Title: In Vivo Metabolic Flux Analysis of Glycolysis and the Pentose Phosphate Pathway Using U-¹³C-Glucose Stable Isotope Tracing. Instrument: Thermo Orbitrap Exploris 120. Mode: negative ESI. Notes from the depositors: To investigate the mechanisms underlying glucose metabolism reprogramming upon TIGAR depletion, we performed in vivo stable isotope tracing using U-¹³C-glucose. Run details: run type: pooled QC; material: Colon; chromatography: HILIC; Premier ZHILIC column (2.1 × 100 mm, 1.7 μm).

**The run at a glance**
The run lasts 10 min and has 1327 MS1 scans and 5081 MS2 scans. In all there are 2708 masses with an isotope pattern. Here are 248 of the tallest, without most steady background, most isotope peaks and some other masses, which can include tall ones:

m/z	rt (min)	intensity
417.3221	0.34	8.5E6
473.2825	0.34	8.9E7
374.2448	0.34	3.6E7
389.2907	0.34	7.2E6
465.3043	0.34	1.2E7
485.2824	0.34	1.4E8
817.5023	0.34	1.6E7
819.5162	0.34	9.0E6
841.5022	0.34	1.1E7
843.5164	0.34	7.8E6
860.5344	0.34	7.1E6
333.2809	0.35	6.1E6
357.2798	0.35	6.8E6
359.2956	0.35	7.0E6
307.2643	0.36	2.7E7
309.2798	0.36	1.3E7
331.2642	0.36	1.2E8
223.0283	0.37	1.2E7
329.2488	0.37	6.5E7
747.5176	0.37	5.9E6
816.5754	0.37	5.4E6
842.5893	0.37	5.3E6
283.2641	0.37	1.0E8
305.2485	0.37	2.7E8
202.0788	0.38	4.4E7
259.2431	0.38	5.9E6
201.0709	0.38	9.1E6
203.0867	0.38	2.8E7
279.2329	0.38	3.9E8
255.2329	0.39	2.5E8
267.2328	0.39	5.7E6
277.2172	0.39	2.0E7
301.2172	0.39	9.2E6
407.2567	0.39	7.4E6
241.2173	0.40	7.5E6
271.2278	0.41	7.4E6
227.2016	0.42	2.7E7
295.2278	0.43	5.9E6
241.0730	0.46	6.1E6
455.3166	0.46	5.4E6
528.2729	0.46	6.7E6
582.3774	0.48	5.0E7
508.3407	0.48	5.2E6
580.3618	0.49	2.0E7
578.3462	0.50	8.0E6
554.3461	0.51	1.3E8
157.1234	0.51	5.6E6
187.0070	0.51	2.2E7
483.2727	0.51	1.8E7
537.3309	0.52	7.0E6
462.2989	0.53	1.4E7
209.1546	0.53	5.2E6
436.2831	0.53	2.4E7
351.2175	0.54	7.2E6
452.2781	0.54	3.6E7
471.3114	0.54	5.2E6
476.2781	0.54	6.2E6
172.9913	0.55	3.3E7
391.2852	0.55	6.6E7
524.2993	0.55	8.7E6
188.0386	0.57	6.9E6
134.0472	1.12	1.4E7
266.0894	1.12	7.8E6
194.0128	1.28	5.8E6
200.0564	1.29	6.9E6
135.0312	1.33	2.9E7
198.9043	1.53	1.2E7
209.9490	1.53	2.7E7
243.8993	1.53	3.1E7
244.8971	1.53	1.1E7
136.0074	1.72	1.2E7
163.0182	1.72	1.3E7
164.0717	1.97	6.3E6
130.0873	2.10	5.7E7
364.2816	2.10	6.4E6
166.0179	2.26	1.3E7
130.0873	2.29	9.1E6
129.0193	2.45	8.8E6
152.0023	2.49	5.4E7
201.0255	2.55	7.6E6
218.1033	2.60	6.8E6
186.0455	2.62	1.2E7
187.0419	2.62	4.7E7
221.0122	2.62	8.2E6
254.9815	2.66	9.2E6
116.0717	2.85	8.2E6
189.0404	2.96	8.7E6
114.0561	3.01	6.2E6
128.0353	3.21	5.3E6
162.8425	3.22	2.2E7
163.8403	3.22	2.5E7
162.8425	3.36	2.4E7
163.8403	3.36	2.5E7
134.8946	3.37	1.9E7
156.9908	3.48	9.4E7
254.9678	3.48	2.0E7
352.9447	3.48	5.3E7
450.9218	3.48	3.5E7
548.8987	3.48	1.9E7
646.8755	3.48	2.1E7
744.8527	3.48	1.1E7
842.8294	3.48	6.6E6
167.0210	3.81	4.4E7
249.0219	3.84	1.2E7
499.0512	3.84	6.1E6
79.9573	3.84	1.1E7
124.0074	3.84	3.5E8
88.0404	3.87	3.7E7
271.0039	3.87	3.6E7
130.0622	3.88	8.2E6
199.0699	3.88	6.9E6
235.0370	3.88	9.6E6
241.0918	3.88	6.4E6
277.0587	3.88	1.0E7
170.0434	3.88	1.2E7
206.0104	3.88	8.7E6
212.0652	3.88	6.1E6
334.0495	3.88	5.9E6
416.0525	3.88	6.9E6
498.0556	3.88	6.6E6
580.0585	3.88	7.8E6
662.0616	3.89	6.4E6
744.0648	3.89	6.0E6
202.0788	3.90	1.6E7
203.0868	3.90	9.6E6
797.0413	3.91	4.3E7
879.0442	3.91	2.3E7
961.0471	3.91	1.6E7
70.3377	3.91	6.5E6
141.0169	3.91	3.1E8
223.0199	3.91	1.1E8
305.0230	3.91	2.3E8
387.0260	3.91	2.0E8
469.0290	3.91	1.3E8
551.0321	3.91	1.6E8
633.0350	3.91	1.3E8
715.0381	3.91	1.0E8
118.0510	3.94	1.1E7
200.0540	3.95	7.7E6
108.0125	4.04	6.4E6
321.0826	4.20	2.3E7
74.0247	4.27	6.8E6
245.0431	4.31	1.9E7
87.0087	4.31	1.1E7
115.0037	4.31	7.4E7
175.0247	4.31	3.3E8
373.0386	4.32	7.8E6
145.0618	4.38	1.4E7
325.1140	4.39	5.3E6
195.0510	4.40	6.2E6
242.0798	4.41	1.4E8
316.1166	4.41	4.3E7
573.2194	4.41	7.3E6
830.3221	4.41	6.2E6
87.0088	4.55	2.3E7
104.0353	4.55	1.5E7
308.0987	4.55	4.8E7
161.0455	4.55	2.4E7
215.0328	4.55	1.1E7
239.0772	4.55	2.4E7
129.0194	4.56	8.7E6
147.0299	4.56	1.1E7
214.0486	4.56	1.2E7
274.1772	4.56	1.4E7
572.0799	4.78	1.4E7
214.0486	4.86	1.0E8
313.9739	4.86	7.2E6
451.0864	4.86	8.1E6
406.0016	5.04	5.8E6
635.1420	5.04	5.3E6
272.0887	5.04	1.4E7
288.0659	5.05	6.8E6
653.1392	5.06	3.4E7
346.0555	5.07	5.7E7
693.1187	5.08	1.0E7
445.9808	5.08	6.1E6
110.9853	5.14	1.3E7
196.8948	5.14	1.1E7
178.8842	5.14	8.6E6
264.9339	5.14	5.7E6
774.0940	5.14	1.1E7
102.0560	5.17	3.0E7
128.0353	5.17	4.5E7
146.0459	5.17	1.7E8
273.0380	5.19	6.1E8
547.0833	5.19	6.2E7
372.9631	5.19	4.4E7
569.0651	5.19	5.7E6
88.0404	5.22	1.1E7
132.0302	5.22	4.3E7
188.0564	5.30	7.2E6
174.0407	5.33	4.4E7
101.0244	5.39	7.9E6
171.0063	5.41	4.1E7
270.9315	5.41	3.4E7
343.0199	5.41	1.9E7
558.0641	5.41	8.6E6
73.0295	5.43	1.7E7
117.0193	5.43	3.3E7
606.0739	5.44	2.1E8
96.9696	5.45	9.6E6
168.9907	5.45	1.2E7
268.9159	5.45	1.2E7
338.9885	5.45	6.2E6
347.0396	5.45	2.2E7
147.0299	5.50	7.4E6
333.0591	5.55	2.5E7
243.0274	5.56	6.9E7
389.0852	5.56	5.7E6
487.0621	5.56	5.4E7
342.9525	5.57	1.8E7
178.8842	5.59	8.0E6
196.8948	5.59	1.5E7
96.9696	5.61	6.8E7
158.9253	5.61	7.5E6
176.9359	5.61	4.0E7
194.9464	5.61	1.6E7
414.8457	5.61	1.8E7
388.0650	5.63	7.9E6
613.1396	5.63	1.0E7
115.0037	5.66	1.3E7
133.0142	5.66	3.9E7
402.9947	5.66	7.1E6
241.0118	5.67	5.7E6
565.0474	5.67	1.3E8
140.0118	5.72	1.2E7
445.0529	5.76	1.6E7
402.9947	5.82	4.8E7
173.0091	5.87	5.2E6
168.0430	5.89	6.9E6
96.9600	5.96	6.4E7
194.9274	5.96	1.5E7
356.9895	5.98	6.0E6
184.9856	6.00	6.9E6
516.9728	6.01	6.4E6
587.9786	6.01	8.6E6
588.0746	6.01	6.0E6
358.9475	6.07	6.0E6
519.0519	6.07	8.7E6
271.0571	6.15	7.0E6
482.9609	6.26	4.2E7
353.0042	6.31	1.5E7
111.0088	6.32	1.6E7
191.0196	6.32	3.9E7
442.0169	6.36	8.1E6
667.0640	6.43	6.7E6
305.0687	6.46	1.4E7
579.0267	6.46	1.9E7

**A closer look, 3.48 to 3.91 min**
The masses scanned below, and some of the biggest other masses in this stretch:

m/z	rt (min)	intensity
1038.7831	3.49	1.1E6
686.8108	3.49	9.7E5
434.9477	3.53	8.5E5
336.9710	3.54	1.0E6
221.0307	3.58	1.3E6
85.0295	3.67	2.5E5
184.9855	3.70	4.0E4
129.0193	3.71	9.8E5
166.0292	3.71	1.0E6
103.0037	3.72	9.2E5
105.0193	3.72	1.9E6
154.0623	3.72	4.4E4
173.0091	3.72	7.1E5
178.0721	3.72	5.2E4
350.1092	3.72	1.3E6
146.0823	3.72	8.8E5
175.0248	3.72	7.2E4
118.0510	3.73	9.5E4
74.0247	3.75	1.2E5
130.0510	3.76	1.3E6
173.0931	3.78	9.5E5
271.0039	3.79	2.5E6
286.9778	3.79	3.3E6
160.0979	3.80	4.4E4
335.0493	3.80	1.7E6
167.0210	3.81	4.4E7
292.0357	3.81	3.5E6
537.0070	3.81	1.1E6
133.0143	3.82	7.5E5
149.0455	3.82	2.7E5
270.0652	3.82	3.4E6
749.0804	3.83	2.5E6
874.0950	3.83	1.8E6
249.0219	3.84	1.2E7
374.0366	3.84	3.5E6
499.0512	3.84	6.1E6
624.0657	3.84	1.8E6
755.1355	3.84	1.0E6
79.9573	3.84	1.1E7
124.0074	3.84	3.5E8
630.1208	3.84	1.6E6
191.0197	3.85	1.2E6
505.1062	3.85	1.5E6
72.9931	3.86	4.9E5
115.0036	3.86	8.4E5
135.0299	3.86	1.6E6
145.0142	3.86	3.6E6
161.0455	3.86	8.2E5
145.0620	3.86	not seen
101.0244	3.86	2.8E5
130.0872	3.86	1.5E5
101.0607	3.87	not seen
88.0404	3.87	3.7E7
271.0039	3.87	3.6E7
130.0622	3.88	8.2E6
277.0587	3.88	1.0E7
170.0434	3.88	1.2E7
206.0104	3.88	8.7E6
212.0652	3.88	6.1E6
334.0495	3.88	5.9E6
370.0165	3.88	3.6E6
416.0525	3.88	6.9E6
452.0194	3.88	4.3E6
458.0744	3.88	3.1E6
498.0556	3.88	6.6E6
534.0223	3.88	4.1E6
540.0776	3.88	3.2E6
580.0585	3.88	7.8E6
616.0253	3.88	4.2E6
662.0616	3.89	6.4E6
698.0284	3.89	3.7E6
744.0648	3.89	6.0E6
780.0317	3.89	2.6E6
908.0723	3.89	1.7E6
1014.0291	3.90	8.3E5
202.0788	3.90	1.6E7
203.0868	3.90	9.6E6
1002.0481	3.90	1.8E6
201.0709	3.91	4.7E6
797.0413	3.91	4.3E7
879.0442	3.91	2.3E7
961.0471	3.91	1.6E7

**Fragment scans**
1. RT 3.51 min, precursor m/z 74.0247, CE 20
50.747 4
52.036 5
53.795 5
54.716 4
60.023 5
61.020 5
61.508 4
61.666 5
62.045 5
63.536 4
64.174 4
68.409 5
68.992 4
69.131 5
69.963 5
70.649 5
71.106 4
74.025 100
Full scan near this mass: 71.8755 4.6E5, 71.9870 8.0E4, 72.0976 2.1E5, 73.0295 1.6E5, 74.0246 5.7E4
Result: Ion formula probably C2H4NO2-.

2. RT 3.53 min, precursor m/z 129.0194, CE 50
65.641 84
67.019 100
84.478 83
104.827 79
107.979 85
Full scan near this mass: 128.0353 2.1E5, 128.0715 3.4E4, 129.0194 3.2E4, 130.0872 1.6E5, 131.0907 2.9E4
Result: The ion is C5H5O4-. A better scan would help confirm this. Some main peaks are unassigned, so the spectrum may be mixed.

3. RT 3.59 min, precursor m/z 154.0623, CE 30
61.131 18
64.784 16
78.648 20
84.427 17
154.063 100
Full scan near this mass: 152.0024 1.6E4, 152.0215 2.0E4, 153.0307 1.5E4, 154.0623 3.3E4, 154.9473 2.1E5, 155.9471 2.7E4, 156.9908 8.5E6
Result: The ion is C6H8N3O2-. A better scan would help confirm this.

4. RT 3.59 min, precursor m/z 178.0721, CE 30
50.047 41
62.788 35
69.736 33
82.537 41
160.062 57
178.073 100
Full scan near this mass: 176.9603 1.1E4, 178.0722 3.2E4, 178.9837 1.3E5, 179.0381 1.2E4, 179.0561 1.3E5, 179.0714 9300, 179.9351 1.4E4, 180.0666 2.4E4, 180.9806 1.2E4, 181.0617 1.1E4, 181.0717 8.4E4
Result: Mass differences fit H2O to 160.062. The ion is C6H12NO5-. A better scan would help confirm this.

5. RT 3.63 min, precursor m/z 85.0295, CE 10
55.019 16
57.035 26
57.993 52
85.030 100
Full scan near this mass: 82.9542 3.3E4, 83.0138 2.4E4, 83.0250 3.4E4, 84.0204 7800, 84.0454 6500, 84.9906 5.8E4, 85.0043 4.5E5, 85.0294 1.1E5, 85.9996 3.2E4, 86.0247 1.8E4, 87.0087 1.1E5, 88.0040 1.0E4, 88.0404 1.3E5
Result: Mass differences fit CO to 57.035, CH2O to 55.019. Fragment formulas: 57.035 C3H5O-, 55.019 C3H3O-. Ion C4H5O2-, likely [M-H]- of C4H6O2; structure open. The spectrum may be mixed.

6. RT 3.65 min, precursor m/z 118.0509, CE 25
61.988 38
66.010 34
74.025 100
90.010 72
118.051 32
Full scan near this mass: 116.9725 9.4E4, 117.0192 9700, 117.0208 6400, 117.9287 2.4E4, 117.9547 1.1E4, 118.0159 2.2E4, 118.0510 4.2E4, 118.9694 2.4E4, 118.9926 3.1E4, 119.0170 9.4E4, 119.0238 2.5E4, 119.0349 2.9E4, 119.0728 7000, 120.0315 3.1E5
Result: Mass differences fit C4H8 to 61.988. The ion is C4H8NO3-. Class: Carboxylic acids and derivatives. The spectrum may be mixed.

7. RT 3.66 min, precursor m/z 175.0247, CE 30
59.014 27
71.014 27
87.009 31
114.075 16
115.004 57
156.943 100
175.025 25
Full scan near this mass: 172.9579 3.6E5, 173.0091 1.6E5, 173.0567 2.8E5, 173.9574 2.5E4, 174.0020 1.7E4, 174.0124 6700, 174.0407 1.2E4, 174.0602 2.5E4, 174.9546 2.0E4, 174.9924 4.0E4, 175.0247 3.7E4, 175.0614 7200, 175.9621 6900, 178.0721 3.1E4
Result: Mass differences fit C2H4O2 to 115.004. Assigned ions: 115.004 C4H3O4-, 87.009 C3H3O3-, 71.014 C3H3O2-, 59.014 C2H3O2-. The ion is C6H7O6-. Class: Dihydrofurans. The spectrum may be mixed.

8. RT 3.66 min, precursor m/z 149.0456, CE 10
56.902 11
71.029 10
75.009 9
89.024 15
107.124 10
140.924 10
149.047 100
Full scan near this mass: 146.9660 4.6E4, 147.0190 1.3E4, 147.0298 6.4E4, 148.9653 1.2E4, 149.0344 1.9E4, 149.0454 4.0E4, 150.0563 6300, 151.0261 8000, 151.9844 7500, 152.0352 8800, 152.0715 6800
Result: Mass differences fit C2H4O2 to 89.024. Fragments: 89.024 C3H5O3-, 75.009 C2H3O3-. The ion is C5H9O5-.

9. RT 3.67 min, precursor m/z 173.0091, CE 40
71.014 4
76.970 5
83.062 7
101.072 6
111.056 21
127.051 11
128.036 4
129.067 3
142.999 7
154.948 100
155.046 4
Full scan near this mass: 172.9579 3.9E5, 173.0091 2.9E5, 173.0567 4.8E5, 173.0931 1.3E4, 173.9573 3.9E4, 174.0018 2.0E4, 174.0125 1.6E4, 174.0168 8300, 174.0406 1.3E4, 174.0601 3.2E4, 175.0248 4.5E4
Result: Assigned product ions: 142.999 C5H3O5-, 71.014 C3H3O2-. Ion formula probably C6H5O6-. Some main peaks are unassigned, so the spectrum may be mixed. The spectrum may be mixed.

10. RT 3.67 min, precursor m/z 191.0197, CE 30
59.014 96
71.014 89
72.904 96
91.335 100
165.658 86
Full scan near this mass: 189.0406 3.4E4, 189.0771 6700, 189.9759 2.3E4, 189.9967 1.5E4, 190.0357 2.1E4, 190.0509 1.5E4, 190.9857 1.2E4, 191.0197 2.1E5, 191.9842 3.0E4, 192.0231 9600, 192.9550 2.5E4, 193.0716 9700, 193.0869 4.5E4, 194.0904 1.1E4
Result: Assigned ions: 71.014 C3H3O2-, 59.014 C2H3O2-. The ion is C6H7O7-. Some main peaks are unassigned, so the spectrum may be mixed.

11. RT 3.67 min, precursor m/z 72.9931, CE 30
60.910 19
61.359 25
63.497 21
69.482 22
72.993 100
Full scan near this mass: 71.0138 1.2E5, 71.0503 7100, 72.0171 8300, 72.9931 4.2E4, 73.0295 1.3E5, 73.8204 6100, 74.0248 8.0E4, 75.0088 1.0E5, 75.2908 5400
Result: The ion is C2HO3-. This ion alone may not settle the call. The spectrum may be mixed.

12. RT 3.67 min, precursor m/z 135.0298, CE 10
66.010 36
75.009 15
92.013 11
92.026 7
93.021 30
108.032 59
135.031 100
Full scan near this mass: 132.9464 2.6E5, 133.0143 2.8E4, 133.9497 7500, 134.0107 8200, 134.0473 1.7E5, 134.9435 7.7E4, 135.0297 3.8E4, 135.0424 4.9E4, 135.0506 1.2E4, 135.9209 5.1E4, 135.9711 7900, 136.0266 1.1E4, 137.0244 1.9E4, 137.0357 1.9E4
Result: The ion is C4H7O5-. The spectrum may be mixed.

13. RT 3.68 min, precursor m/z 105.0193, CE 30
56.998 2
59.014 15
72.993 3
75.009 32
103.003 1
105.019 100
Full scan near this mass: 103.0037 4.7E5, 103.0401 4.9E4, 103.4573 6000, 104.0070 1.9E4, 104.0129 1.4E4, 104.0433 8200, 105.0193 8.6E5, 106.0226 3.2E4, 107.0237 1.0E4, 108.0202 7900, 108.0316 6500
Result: Fragment formulas: 75.009 C2H3O3-, 72.993 C2HO3-, 59.014 C2H3O2-, 56.998 C2HO2-. The ion is C3H5O4-.

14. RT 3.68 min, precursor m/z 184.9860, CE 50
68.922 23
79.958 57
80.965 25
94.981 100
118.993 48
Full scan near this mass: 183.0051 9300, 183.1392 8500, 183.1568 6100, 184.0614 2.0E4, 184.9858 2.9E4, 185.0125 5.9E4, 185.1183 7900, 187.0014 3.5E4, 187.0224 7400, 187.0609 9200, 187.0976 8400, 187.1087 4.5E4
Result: Likely inorganic or metal-containing ion. The spectrum may be mixed.

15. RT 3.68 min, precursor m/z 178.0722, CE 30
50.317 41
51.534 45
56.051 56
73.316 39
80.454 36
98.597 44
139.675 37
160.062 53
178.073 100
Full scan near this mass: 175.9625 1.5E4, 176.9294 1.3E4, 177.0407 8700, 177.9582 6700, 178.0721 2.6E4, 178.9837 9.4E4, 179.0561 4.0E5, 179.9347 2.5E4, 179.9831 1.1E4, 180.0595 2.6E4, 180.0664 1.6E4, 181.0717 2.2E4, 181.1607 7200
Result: Mass differences fit H2O to 160.062. Assigned ions: 160.062 C6H10NO4-, 56.051 C3H6N-. The ion is C6H12NO5-. Some main peaks are unassigned, so the spectrum may be mixed.

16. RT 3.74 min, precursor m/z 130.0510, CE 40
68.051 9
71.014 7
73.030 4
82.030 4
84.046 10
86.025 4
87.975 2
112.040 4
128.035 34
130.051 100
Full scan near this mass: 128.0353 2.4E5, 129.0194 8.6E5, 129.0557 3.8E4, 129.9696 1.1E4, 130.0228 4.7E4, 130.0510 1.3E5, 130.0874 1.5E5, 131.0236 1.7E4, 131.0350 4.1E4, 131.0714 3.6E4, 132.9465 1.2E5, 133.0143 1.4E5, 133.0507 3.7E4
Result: [M-H]- of 4-hydroxyproline (C5H9NO3); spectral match. O=C(O)C1CC(O)CN1

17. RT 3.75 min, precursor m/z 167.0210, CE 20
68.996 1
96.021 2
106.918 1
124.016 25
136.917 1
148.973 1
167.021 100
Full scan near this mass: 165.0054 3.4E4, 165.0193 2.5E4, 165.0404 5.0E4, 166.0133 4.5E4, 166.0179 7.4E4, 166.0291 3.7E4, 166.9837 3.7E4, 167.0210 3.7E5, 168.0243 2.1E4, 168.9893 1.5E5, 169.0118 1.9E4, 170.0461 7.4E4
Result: Mass differences fit HNCO to 124.016. Fragments: 124.016 C4H2N3O2-, 96.021 C3H2N3O-. Tentatively Uric acid, O=c1[nH]c(=O)c2[nH]c(O)nc2[nH]1 (C5H4N4O3, [M-H]-).
Candidates for C5H4N4O3 [M-H]-, with the chance of each: Uric acid, O=c1[nH]c(=O)c2[nH]c(O)nc2[nH]1: 0.64; 7-oxido-3,7-dihydropurin-7-ium-2,6-dione, O=c1[nH]c2c(c(=O)[nH]1)[NH+]([O-])C=N2: 0.10; 2,4-dihydro-1H-pyrazolo[4,3-d]pyrimidine-3,5,7-trione, O=c1[nH]c(=O)c2[nH][nH]c(=O)c2[nH]1: 0.06; 9-hydroxy-3H-purine-2,6-dione, O=c1[nH]c(=O)c2ncn(O)c2[nH]1: 0.04; not listed: 0.16

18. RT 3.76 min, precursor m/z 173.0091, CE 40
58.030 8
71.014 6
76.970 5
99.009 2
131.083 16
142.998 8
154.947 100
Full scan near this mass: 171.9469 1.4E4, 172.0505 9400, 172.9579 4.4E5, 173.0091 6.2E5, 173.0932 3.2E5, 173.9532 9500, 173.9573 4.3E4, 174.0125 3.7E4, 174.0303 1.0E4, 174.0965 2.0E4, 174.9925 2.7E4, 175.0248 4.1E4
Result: The ion is C6H5O6-. Some main peaks are unassigned, so the spectrum may be mixed. The spectrum may be mixed.

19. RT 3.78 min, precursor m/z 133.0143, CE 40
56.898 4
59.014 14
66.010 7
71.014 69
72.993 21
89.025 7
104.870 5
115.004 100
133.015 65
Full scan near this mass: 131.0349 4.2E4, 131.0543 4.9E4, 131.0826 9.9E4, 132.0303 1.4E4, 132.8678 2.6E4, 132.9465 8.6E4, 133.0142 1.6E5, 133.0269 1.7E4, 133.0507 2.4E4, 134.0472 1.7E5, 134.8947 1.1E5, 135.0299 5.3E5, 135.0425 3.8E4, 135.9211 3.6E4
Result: Assigned product ions: 115.004 C4H3O4-, 71.014 C3H3O2-. The ion is C4H5O5-.

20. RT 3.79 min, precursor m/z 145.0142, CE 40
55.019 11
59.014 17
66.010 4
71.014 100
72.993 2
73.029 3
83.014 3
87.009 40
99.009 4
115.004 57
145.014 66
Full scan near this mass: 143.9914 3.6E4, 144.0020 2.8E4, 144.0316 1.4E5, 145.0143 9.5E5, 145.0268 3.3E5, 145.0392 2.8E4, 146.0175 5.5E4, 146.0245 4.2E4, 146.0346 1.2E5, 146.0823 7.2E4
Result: Fragment formulas: 115.004 C4H3O4-, 71.014 C3H3O2-. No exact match. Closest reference: Ascorbic acid, O=C1OC(C(O)CO)C(O)=C1O ([M-H]- 175.0248), shifted by -30.0106 (-CH2O). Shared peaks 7, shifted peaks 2. So [M-H]- of C5H6O5.

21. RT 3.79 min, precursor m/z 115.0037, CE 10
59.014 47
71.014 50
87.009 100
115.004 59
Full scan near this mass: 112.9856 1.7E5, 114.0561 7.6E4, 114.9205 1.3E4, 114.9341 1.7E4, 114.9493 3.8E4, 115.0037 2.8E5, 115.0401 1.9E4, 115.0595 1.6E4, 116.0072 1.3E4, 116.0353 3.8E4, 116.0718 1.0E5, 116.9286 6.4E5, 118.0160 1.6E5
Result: Fragment formulas: 87.009 C3H3O3-, 71.014 C3H3O2-, 59.014 C2H3O2-. Ion C4H3O4-, likely [M-H]- of C4H4O4; structure open.
Candidates for C4H4O4 [M-H]-, with the chance of each: 2-formyloxyprop-2-enoic acid, C=C(OC=O)C(=O)O: 0.08; 3,3-dihydroxyfuran-2-one, O=C1OC=CC1(O)O: 0.07; Formylpyruvate, O=CCC(=O)C(=O)O: 0.04; not listed: 0.81

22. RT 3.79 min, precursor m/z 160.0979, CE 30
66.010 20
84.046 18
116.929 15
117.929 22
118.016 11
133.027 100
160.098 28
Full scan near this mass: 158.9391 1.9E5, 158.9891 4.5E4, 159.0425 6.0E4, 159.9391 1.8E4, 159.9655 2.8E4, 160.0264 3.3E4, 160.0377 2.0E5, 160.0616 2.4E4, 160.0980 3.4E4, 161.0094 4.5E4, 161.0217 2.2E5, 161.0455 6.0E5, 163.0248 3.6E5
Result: Ion formula probably C7H14NO3-. A better scan would help confirm this. The spectrum may be mixed.

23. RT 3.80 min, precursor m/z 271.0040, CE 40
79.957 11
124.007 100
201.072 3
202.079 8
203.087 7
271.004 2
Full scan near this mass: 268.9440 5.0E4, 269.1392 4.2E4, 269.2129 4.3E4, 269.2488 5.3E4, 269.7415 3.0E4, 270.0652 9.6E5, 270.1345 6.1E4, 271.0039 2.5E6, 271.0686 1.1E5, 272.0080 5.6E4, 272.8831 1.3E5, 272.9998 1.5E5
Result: The ion is C4H12N2NaO6S2-. This ion alone may not settle the call.

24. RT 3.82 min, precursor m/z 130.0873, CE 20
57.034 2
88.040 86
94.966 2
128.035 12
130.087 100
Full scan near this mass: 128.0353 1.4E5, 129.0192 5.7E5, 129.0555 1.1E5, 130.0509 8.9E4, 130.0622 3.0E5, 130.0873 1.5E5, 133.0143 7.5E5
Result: The ion is C6H12NO2-.

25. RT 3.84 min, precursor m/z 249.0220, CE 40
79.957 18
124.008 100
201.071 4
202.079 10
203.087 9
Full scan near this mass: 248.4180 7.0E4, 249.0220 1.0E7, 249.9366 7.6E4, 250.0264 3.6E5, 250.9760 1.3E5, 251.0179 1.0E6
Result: The ion is C4H13N2O6S2-.

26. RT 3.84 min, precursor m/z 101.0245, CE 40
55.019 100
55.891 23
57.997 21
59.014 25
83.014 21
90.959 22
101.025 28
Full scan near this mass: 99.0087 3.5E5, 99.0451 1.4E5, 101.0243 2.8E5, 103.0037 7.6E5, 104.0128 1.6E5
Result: Assigned ions: 83.014 C4H3O2-, 59.014 C2H3O2-, 55.019 C3H3O-. The ion is C4H5O3-.

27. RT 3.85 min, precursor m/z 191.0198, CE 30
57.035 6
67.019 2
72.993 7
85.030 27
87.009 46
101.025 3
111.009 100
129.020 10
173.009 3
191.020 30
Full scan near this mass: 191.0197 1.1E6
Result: Assigned ions: 129.020 C5H5O4-, 111.009 C5H3O3-, 87.009 C3H3O3-, 85.030 C4H5O2-. [M-H]-, C6H8O7, O=C(O)CC(O)(CC(=O)O)C(=O)O, Citric acid [level 2]

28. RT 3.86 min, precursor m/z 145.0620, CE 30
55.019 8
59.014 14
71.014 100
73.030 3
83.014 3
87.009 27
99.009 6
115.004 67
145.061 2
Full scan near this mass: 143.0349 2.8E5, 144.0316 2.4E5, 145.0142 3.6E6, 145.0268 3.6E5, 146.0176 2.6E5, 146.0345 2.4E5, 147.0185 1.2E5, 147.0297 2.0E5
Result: Assigned product ions: 87.009 C3H3O3-, 71.014 C3H3O2-, 59.014 C2H3O2-. Ion C5H9N2O3-, likely [M-H]- of C5H10N2O3; structure open.
Candidates for C5H10N2O3 [M-H]-, with the chance of each: Ala-gly, CC(N)C(=O)NCC(=O)O: 0.29; Glutamine, NC(=O)CCC(N)C(=O)O: 0.08; not listed: 0.63

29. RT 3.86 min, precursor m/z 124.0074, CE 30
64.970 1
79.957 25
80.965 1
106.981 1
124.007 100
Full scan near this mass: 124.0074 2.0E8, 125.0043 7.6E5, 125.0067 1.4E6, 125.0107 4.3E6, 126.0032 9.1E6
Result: [M-H]- of C2H7NO3S, probably Taurine, NCCS(=O)(=O)O. Class: Organic sulfonic acids and derivatives.
Candidates for C2H7NO3S [M-H]-, with the chance of each: Taurine, NCCS(=O)(=O)O: 0.77; not listed: 0.23

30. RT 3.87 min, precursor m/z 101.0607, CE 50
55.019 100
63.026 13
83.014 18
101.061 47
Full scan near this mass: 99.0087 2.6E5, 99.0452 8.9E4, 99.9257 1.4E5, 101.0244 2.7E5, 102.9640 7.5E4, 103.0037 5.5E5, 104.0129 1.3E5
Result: Ion C5H9O2-, likely [M-H]- of C5H10O2; structure open.
Candidates for C5H10O2 [M-H]-, with the chance of each: Propyl acetate, CCCOC(C)=O: 0.26; not listed: 0.74

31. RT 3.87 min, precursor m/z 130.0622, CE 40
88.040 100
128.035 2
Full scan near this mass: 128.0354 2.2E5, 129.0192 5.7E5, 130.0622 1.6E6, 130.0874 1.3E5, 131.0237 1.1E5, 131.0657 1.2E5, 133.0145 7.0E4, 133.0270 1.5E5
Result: Ion C4H8N3O2-, likely [M-H]- of C4H9N3O2; structure open.
Candidates for C4H9N3O2 [M-H]-, with the chance of each: Creatine, CN(CC(=O)O)C(=N)N: 0.22; 2-carbamimidamidopropanoic acid, CC(NC(=N)N)C(=O)O: 0.09; not listed: 0.69

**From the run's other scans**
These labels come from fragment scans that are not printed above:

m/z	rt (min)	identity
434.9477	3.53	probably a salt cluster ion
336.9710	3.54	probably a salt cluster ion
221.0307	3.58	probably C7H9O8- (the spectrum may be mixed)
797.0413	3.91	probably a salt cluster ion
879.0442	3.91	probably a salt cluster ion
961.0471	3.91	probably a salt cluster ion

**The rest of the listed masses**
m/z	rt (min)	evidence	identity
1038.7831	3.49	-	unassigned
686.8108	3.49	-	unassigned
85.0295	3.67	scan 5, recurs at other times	probably C4H6O2 [M-H]- (the spectrum may be mixed) (perhaps background, or a peak's tail)
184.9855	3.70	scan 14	probably an inorganic or metal-containing ion
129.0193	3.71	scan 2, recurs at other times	probably C5H5O4- (the spectrum may be mixed) (perhaps background, or a peak's tail)
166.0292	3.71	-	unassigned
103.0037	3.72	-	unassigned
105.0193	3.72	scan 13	C3H5O4-
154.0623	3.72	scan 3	probably C6H8N3O2-
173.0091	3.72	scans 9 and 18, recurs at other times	tentatively C6H5O6- (the spectrum may be mixed) (perhaps background, or a peak's tail)
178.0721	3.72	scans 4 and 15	probably C6H12NO5-
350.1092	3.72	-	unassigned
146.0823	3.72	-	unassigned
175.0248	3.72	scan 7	C6H7O6- (the spectrum may be mixed)
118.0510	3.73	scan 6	C4H8NO3- (the spectrum may be mixed)
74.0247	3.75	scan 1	tentatively C2H4NO2-
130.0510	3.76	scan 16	putatively 4-hydroxyproline, C5H9NO3 [M-H]-
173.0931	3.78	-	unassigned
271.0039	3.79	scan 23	probably C4H12N2NaO6S2-
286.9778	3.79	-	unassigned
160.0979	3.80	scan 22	tentatively C7H14NO3- (the spectrum may be mixed)
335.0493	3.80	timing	probably [2M-H]- of the molecule that gives 167.0210 (tentatively Uric acid)
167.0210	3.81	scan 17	tentatively Uric acid, C5H4N4O3 [M-H]-
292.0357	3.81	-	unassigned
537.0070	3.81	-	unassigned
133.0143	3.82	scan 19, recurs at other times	C4H5O5- (perhaps background, or a peak's tail)
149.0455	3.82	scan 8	probably C5H9O5-
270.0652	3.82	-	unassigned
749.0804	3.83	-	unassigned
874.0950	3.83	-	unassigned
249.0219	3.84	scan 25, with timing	probably [2M-H]- of the molecule that gives 124.0074 (likely Taurine)
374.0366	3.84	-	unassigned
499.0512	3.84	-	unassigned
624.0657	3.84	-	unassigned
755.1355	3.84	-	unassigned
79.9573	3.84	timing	probably an in-source fragment of the molecule that gives 124.0074 (likely Taurine)
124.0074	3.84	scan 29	likely Taurine, C2H7NO3S [M-H]-
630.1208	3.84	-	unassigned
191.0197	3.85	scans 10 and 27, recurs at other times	putatively Citric acid, C6H8O7 [M-H]- (perhaps background, or a peak's tail)
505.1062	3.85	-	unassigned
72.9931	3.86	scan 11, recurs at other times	probably C2HO3- (the spectrum may be mixed) (perhaps background, or a peak's tail)
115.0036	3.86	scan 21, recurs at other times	probably C4H4O4 [M-H]- (perhaps background, or a peak's tail)
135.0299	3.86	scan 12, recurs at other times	probably C4H7O5- (the spectrum may be mixed) (perhaps background, or a peak's tail)
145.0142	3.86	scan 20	probably C5H6O5 [M-H]-
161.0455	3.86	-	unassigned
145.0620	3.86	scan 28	probably C5H10N2O3 [M-H]- (not in the survey scan, so doubtful)
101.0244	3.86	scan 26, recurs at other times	C4H5O3- (perhaps background, or a peak's tail)
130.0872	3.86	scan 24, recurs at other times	C6H12NO2- (perhaps background, or a peak's tail)
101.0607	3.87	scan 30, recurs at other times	probably C5H10O2 [M-H]- (not in the survey scan, so doubtful) (perhaps background, or a peak's tail)
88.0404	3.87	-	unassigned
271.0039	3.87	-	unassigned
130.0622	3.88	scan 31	probably C4H9N3O2 [M-H]-
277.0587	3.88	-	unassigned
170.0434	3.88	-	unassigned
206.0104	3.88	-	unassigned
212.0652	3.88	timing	probably [M-H+CH3COONa]- of the molecule that gives 130.0622 (C4H9N3O2)
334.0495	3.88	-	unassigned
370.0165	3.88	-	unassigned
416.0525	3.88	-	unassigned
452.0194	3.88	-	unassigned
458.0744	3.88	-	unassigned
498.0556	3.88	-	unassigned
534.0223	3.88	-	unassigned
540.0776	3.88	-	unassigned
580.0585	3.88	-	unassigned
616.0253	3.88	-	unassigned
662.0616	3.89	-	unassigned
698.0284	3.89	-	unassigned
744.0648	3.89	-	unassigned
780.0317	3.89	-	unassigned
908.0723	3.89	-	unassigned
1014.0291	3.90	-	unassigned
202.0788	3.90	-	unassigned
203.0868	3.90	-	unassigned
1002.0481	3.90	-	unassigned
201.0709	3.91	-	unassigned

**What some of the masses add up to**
- At 3.81 min, 2 masses probably come from one molecule, tentatively Uric acid (C5H4N4O3): 167.0210 [M-H]- and 335.0493 [2M-H]-.
- At 3.84 min, 3 masses probably come from one molecule, likely Taurine (C2H7NO3S): 124.0074 [M-H]-, 249.0219 [2M-H]- and 79.9573 fragment.
- At 3.88 min, 2 masses probably come from one molecule, C4H9N3O2: 130.0622 [M-H]- and 212.0652 [M-H+CH3COONa]-.